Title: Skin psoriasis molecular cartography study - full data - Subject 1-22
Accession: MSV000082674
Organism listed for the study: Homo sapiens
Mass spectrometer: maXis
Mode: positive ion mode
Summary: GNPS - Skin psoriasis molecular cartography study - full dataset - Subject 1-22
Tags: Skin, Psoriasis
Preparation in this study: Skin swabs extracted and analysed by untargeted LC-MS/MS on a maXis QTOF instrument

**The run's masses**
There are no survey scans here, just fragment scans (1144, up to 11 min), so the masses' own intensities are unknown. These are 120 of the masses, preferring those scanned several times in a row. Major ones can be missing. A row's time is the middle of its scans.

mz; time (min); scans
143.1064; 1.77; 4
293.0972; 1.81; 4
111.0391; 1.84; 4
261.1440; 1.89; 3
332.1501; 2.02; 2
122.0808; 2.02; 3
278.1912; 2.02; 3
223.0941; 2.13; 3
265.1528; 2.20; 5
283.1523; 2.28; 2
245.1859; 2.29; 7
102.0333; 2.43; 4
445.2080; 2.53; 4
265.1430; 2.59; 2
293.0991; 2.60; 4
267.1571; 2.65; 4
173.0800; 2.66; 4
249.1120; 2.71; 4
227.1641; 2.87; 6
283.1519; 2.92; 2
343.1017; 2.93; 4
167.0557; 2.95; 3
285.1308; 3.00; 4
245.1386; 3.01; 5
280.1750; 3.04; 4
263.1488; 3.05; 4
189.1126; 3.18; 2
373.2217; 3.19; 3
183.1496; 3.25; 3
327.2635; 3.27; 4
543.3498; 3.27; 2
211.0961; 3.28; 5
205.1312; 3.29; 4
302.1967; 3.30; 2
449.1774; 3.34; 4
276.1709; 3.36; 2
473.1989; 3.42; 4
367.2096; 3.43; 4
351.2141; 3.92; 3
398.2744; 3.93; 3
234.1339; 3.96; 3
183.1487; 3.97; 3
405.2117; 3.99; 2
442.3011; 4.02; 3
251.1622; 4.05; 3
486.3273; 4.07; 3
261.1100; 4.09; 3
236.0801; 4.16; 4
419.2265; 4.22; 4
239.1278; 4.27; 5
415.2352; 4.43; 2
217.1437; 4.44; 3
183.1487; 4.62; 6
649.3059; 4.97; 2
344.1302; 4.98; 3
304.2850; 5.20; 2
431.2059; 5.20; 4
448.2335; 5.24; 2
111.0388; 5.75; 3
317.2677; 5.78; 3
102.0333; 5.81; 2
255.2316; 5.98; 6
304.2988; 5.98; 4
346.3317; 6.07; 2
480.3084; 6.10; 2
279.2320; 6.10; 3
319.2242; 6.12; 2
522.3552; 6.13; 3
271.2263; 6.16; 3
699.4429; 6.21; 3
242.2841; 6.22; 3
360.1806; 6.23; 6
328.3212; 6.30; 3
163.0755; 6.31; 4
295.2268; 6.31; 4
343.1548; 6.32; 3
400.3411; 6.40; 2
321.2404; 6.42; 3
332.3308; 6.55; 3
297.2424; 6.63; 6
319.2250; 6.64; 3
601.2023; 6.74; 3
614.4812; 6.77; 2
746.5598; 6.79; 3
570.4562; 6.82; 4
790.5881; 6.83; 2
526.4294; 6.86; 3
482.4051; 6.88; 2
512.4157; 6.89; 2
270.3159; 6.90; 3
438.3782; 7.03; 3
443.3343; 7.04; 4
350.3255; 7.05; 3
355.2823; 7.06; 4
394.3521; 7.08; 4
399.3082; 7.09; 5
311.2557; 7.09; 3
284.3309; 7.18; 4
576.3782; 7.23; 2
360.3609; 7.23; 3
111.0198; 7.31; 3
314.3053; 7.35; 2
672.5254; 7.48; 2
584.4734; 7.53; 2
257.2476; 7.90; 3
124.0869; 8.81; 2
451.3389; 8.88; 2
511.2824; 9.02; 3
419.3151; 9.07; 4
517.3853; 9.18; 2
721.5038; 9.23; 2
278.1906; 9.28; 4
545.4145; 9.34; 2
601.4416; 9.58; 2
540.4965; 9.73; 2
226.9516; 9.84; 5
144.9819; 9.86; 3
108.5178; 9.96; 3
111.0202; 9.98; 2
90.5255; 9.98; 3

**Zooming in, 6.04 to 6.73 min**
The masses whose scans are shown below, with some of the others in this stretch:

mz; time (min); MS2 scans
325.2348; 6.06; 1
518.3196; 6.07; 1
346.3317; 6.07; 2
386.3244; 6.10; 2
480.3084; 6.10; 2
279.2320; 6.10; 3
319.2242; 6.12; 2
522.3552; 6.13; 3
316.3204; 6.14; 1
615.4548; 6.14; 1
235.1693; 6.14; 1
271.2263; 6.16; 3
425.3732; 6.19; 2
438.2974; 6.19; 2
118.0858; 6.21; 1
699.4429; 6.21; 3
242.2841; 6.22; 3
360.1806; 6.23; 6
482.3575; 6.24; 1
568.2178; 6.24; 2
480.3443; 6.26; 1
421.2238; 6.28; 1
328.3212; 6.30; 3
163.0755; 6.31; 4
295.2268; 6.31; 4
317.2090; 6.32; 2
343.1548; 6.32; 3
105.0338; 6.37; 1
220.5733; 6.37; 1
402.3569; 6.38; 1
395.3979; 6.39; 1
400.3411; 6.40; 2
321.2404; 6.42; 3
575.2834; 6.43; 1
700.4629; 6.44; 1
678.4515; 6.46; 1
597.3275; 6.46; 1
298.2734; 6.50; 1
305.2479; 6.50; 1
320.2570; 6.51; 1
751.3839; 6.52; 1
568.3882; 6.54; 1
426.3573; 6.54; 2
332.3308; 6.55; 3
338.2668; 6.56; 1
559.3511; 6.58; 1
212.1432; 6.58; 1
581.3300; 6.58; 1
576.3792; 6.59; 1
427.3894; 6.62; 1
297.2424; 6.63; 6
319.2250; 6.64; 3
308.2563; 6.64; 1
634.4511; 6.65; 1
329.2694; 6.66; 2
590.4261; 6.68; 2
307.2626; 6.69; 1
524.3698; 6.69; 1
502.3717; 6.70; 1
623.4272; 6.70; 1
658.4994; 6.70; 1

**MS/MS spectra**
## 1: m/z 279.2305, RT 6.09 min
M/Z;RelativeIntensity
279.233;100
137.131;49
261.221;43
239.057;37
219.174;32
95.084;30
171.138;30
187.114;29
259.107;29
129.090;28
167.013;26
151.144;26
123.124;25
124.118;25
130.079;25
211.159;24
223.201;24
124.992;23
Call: Best ion formula, uncertain: C18H31O2+. Much of the strong signal is not assigned to this ion.

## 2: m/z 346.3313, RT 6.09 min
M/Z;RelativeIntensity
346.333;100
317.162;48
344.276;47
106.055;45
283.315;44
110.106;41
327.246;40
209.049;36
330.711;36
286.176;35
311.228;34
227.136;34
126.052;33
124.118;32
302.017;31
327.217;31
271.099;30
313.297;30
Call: Best ion formula, uncertain: C20H44NO3+. Much of the strong signal is not assigned to this ion.

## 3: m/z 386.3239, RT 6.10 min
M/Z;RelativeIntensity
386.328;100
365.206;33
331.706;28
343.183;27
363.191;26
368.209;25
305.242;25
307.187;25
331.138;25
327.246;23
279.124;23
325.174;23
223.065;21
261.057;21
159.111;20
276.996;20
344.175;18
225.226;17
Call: Best ion formula, uncertain: C22H44NO4+. A better scan would help confirm this. Much of the strong signal is not assigned to this ion.

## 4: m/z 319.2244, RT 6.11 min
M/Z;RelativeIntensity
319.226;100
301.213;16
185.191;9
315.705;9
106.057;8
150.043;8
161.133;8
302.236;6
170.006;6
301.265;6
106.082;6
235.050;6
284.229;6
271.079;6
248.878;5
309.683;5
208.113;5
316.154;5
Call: Best ion formula, uncertain: C20H31O3+. A better scan would help confirm this.

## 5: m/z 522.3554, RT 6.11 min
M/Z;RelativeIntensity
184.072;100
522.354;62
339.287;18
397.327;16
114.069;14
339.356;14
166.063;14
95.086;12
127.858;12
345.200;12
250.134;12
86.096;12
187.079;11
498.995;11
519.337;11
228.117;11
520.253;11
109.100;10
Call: Best ion formula, uncertain: C26H53NO7P+. Class: Glycerophospholipids.
Peak formulas, by exact mass:
- m/z 339.287 C21H39O3+
- m/z 184.072 C5H15NO4P+
- m/z 166.063 C5H13NO3P+
- m/z 109.100 C8H13+
- m/z 95.086 C7H11+
- m/z 86.096 C5H12N+

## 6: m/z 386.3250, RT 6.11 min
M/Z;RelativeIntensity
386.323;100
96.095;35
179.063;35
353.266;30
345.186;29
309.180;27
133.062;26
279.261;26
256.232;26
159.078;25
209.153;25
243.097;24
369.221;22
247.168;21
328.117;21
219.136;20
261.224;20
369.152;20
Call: Best ion formula, uncertain: C22H44NO4+. A better scan would help confirm this. Much of the strong signal is not assigned to this ion.

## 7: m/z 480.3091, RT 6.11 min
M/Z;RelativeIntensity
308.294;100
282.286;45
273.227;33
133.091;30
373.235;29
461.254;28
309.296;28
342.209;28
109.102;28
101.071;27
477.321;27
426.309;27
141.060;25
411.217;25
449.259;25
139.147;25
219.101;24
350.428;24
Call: Best ion formula, uncertain: C23H47NO7P+.

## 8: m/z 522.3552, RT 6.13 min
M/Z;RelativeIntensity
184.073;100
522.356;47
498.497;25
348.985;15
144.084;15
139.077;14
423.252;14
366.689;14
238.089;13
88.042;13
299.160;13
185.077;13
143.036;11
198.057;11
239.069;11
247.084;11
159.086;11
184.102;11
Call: Best ion formula, uncertain: C26H53NO7P+.

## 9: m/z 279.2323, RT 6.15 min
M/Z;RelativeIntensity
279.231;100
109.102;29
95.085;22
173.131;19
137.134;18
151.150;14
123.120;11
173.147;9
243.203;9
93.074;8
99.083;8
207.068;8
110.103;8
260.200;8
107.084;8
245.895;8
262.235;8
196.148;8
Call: Ion formula C18H31O2+; adduct and structure open.

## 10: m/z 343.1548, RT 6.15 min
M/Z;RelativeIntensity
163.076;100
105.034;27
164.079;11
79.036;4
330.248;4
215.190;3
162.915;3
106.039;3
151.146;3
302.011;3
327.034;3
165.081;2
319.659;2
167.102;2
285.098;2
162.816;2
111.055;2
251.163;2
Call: Tentatively Di(propylene glycol) dibenzoate, CC(COCC(C)OC(=O)c1ccccc1)OC(=O)c1ccccc1 or a related isomer (C20H22O5, [M+H]+). A better scan would help confirm this.
Candidates for C20H22O5 [M+H]+, with the chance of each:
- Di(propylene glycol) dibenzoate, CC(COCC(C)OC(=O)c1ccccc1)OC(=O)c1ccccc1: 0.33
- 2-(2-benzoyloxypropoxy)propyl benzoate, CC(COC(=O)c1ccccc1)OCC(C)OC(=O)c1ccccc1: 0.15
- 3-(3-benzoyloxypropoxy)propyl benzoate, O=C(OCCCOCCCOC(=O)c1ccccc1)c1ccccc1: 0.08
- 3-(2-benzoyloxypropoxy)propyl benzoate, CC(COCCCOC(=O)c1ccccc1)OC(=O)c1ccccc1: 0.04
- not listed: 0.40
Peak formulas, by exact mass:
- m/z 163.076 C10H11O2+
- m/z 105.034 C7H5O+

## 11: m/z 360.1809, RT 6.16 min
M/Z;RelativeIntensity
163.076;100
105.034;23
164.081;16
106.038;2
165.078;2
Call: Ion formula C20H26NO5+; adduct and structure open. A better scan would help confirm this.
Peak formulas, by exact mass:
- m/z 163.076 C10H11O2+
- m/z 105.034 C7H5O+

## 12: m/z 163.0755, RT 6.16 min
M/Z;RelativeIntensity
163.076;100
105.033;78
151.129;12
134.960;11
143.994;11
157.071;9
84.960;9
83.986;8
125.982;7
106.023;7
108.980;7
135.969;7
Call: Likely formula C10H10O2 ([M+H]+, ion C10H11O2+).
Candidates for C10H10O2 [M+H]+, with the chance of each:
- Benzoylacetone, CC(=O)CC(=O)c1ccccc1: 0.27
- 1-(7-methoxycyclohepta-1,3,4,6-tetraen-1-yl)ethanone, COC1=CC=C=CC=C1C(C)=O: 0.12
- Allyl benzoate, C=CCOC(=O)c1ccccc1: 0.07
- not listed: 0.54
Peak formulas, by exact mass:
- m/z 163.076 C10H11O2+ precursor
- m/z 105.033 C7H5O+ (C3H6O lost)

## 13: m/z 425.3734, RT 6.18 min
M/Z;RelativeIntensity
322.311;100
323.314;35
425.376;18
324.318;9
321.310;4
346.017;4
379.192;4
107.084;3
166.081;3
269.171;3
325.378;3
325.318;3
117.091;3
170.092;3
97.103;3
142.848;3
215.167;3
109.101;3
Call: Tentatively CCCCCCCCC=CCCCCCCCC(=O)NCCC[N+](C)(C)CC(=O)[O-] or a related isomer (C25H48N2O3, [M+H]+). A better scan would help confirm this.
Peak formulas, by exact mass:
- m/z 425.376 C25H49N2O3+ precursor
- m/z 322.311 C21H40NO+

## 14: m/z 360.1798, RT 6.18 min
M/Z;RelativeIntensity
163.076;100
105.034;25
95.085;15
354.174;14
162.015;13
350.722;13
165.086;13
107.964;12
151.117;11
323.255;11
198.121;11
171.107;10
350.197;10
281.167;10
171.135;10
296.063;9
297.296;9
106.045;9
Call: Best ion formula, uncertain: C20H26NO5+.
Peak formulas, by exact mass:
- m/z 163.076 C10H11O2+
- m/z 105.034 C7H5O+
- m/z 95.085 C7H11+

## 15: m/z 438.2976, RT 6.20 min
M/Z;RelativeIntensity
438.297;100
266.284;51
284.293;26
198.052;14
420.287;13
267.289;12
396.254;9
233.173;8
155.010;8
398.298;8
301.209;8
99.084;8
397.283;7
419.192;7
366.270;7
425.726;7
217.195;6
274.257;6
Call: Likely the lipid LPE O-16:1 (C21H44NO6P, [M+H]+).

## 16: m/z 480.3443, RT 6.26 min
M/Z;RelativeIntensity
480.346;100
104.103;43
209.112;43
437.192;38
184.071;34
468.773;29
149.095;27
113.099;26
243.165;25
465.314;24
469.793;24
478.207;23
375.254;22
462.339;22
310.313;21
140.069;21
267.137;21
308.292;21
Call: Best ion formula, uncertain: C24H51NO6P+. Much of the strong signal is not assigned to this ion.

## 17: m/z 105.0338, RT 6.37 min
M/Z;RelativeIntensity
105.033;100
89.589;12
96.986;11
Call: Best ion formula, uncertain: C7H5O+. A better scan would help confirm this.

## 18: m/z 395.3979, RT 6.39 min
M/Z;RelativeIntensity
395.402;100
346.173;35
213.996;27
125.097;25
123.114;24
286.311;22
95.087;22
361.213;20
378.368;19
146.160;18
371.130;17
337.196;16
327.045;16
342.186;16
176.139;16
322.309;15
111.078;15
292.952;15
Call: By mass alone: 125.097 C8H13O+, 95.087 C7H11+.

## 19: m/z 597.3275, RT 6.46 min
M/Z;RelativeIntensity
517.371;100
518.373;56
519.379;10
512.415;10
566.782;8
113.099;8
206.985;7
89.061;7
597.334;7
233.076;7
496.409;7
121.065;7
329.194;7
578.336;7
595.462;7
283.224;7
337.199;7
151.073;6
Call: Tentatively CCCCCCCCCCCCOCCOCCOCCOCCOCCOCCOCCOS(=O)(=O)O or a related isomer (C26H54O11S, [M+Na]+). A better scan would help confirm this.
Peak formulas, by exact mass:
- m/z 597.334 C26H54NaO11S+ precursor
- m/z 517.371 C26H54NaO8+ (SO3 lost)
- m/z 329.194 C15H30NaO6+
- m/z 121.065 C8H9O+

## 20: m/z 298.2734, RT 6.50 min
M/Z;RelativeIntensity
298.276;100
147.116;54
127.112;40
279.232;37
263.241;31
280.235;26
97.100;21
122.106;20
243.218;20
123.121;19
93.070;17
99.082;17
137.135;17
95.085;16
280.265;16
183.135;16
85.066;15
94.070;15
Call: Ion formula C18H36NO2+; adduct and structure open. Much of the strong signal is not assigned to this ion.

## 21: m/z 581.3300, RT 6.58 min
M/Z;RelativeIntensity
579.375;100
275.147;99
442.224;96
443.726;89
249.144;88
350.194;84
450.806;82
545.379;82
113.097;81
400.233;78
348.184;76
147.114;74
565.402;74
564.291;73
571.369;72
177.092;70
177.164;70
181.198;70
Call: Best ion formula, uncertain: C29H50NaO10+. Another ion of the same compound would help confirm this.

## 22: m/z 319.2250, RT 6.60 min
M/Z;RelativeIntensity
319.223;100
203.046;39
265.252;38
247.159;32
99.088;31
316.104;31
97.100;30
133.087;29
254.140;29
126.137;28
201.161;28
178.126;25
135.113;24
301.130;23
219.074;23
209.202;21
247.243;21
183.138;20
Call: Ion formula C18H32NaO3+; adduct and structure open. Another ion of the same compound would help confirm this. Much of the strong signal is not assigned to this ion.

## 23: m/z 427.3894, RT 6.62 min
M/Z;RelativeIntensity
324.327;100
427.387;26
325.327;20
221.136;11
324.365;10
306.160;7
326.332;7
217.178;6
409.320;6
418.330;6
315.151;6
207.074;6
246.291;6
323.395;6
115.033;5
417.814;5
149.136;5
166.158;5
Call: Likely formula C25H50N2O3 ([M+H]+, ion C25H51N2O3+).
Candidates for C25H50N2O3 [M+H]+, with the chance of each:
- carboxymethyl-dimethyl-[3-(octadecanoylamino)propyl]azanium, CCCCCCCCCCCCCCCCCC(=O)NCCC[N+](C)(C)CC(=O)[O-]: 0.29
- CC(C)CCCCCCCCCCCCCCC(=O)NCCC[N+](C)(C)CC(=O)[O-]: 0.05
- not listed: 0.66
Peak formulas, by exact mass:
- m/z 427.387 C25H51N2O3+ precursor
- m/z 324.327 C21H42NO+
- m/z 166.158 C11H20N+

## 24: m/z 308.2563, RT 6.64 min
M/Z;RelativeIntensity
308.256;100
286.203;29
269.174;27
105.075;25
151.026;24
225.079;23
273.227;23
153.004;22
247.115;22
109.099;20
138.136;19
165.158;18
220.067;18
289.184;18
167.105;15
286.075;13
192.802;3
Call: Best ion formula, uncertain: C17H35NNaO2+. Another ion of the same compound would help confirm this. Much of the strong signal is not assigned to this ion.

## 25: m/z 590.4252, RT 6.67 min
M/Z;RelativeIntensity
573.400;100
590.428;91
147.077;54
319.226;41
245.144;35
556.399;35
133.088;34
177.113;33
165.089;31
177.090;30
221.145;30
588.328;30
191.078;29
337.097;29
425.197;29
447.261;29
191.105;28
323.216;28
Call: Best ion formula, uncertain: C31H60NO9+.

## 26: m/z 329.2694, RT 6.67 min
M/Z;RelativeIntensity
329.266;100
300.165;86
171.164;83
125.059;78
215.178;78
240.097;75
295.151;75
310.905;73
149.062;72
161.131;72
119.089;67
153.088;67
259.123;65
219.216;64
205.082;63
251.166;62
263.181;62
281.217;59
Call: Ion formula C19H37O4+; adduct and structure open. A better scan would help confirm this. Much of the strong signal is not assigned to this ion.

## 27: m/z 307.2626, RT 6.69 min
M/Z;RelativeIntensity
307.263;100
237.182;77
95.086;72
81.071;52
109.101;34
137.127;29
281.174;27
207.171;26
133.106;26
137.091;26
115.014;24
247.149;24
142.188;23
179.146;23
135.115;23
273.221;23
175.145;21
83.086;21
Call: Ion formula C20H35O2+; adduct and structure open. Much of the strong signal is not assigned to this ion.

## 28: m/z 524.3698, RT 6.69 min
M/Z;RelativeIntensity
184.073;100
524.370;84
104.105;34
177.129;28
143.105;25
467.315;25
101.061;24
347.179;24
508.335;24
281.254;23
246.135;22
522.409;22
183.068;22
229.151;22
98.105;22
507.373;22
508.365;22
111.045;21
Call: Best ion formula, uncertain: C26H55NO7P+. A better scan would help confirm this.

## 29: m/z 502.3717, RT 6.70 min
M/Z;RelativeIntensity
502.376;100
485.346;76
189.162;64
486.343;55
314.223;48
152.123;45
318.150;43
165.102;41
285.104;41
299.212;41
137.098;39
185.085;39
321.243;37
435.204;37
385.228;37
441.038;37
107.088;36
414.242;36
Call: Best ion formula, uncertain: C27H52NO7+. A better scan would help confirm this. Much of the strong signal is not assigned to this ion.

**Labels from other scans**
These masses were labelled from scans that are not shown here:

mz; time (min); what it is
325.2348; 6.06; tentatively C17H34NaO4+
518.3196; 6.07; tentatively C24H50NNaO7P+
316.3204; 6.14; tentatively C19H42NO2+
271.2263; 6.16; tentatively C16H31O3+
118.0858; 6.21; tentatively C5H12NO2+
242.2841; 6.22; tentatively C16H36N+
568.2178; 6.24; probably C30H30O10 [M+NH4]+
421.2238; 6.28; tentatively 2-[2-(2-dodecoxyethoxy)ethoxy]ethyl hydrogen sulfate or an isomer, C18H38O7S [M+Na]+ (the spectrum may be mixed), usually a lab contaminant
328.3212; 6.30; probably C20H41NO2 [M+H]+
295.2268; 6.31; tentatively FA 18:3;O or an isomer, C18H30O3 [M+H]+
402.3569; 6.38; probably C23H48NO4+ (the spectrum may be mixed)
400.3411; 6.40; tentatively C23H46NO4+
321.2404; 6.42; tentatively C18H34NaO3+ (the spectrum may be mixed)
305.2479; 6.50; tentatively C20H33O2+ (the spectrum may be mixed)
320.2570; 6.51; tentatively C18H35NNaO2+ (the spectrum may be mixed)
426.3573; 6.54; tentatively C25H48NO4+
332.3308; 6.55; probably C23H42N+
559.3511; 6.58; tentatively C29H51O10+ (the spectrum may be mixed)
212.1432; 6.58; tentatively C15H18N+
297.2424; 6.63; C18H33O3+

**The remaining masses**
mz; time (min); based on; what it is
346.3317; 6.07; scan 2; tentatively C20H44NO3+ (the spectrum may be mixed)
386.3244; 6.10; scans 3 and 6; tentatively C22H44NO4+ (the spectrum may be mixed)
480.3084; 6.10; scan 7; tentatively C23H47NO7P+
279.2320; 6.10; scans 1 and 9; tentatively C18H31O2+ (the spectrum may be mixed)
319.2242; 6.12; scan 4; tentatively C20H31O3+
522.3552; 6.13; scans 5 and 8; tentatively C26H53NO7P+
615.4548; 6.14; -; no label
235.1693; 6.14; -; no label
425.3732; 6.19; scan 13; tentatively CCCCCCCCC=CCCCCCCCC(=O)NCCC[N+](C)(C)CC(=O)[O-] or an isomer, C25H48N2O3 [M+H]+, usually a lab contaminant
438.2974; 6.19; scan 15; likely LPE O-16:1, C21H44NO6P [M+H]+
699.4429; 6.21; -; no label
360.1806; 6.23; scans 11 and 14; probably C20H26NO5+
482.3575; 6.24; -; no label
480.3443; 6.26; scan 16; tentatively C24H51NO6P+ (the spectrum may be mixed)
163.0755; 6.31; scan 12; probably C10H10O2 [M+H]+
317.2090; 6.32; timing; probably [M+Na]+ of the molecule that gives 295.2268 (tentatively FA 18:3;O or an isomer)
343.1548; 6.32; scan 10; tentatively Di(propylene glycol) dibenzoate or an isomer, C20H22O5 [M+H]+, usually a lab contaminant
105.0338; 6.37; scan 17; tentatively C7H5O+
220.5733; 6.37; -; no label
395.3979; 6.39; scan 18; no label
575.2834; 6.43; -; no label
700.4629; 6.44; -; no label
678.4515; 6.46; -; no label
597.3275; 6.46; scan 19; tentatively CCCCCCCCCCCCOCCOCCOCCOCCOCCOCCOCCOS(=O)(=O)O or an isomer, C26H54O11S [M+Na]+, usually a lab contaminant
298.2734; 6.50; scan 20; probably C18H36NO2+ (the spectrum may be mixed)
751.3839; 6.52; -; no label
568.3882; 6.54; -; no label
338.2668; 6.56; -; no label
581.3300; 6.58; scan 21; tentatively C29H50NaO10+
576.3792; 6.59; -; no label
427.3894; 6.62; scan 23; probably C25H50N2O3 [M+H]+
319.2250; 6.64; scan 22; probably C18H32NaO3+ (the spectrum may be mixed)
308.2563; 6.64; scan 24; tentatively C17H35NNaO2+ (the spectrum may be mixed)
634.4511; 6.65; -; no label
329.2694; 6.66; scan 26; probably C19H37O4+ (the spectrum may be mixed)
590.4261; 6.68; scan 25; tentatively C31H60NO9+
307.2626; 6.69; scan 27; probably C20H35O2+ (the spectrum may be mixed)
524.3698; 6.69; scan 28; tentatively C26H55NO7P+
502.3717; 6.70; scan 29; tentatively C27H52NO7+ (the spectrum may be mixed)
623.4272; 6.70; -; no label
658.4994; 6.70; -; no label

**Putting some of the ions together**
- At 6.31 min, 2 masses probably come from one molecule, tentatively FA 18:3;O or an isomer (C18H30O3): 295.2268 [M+H]+ and 317.2090 [M+Na]+.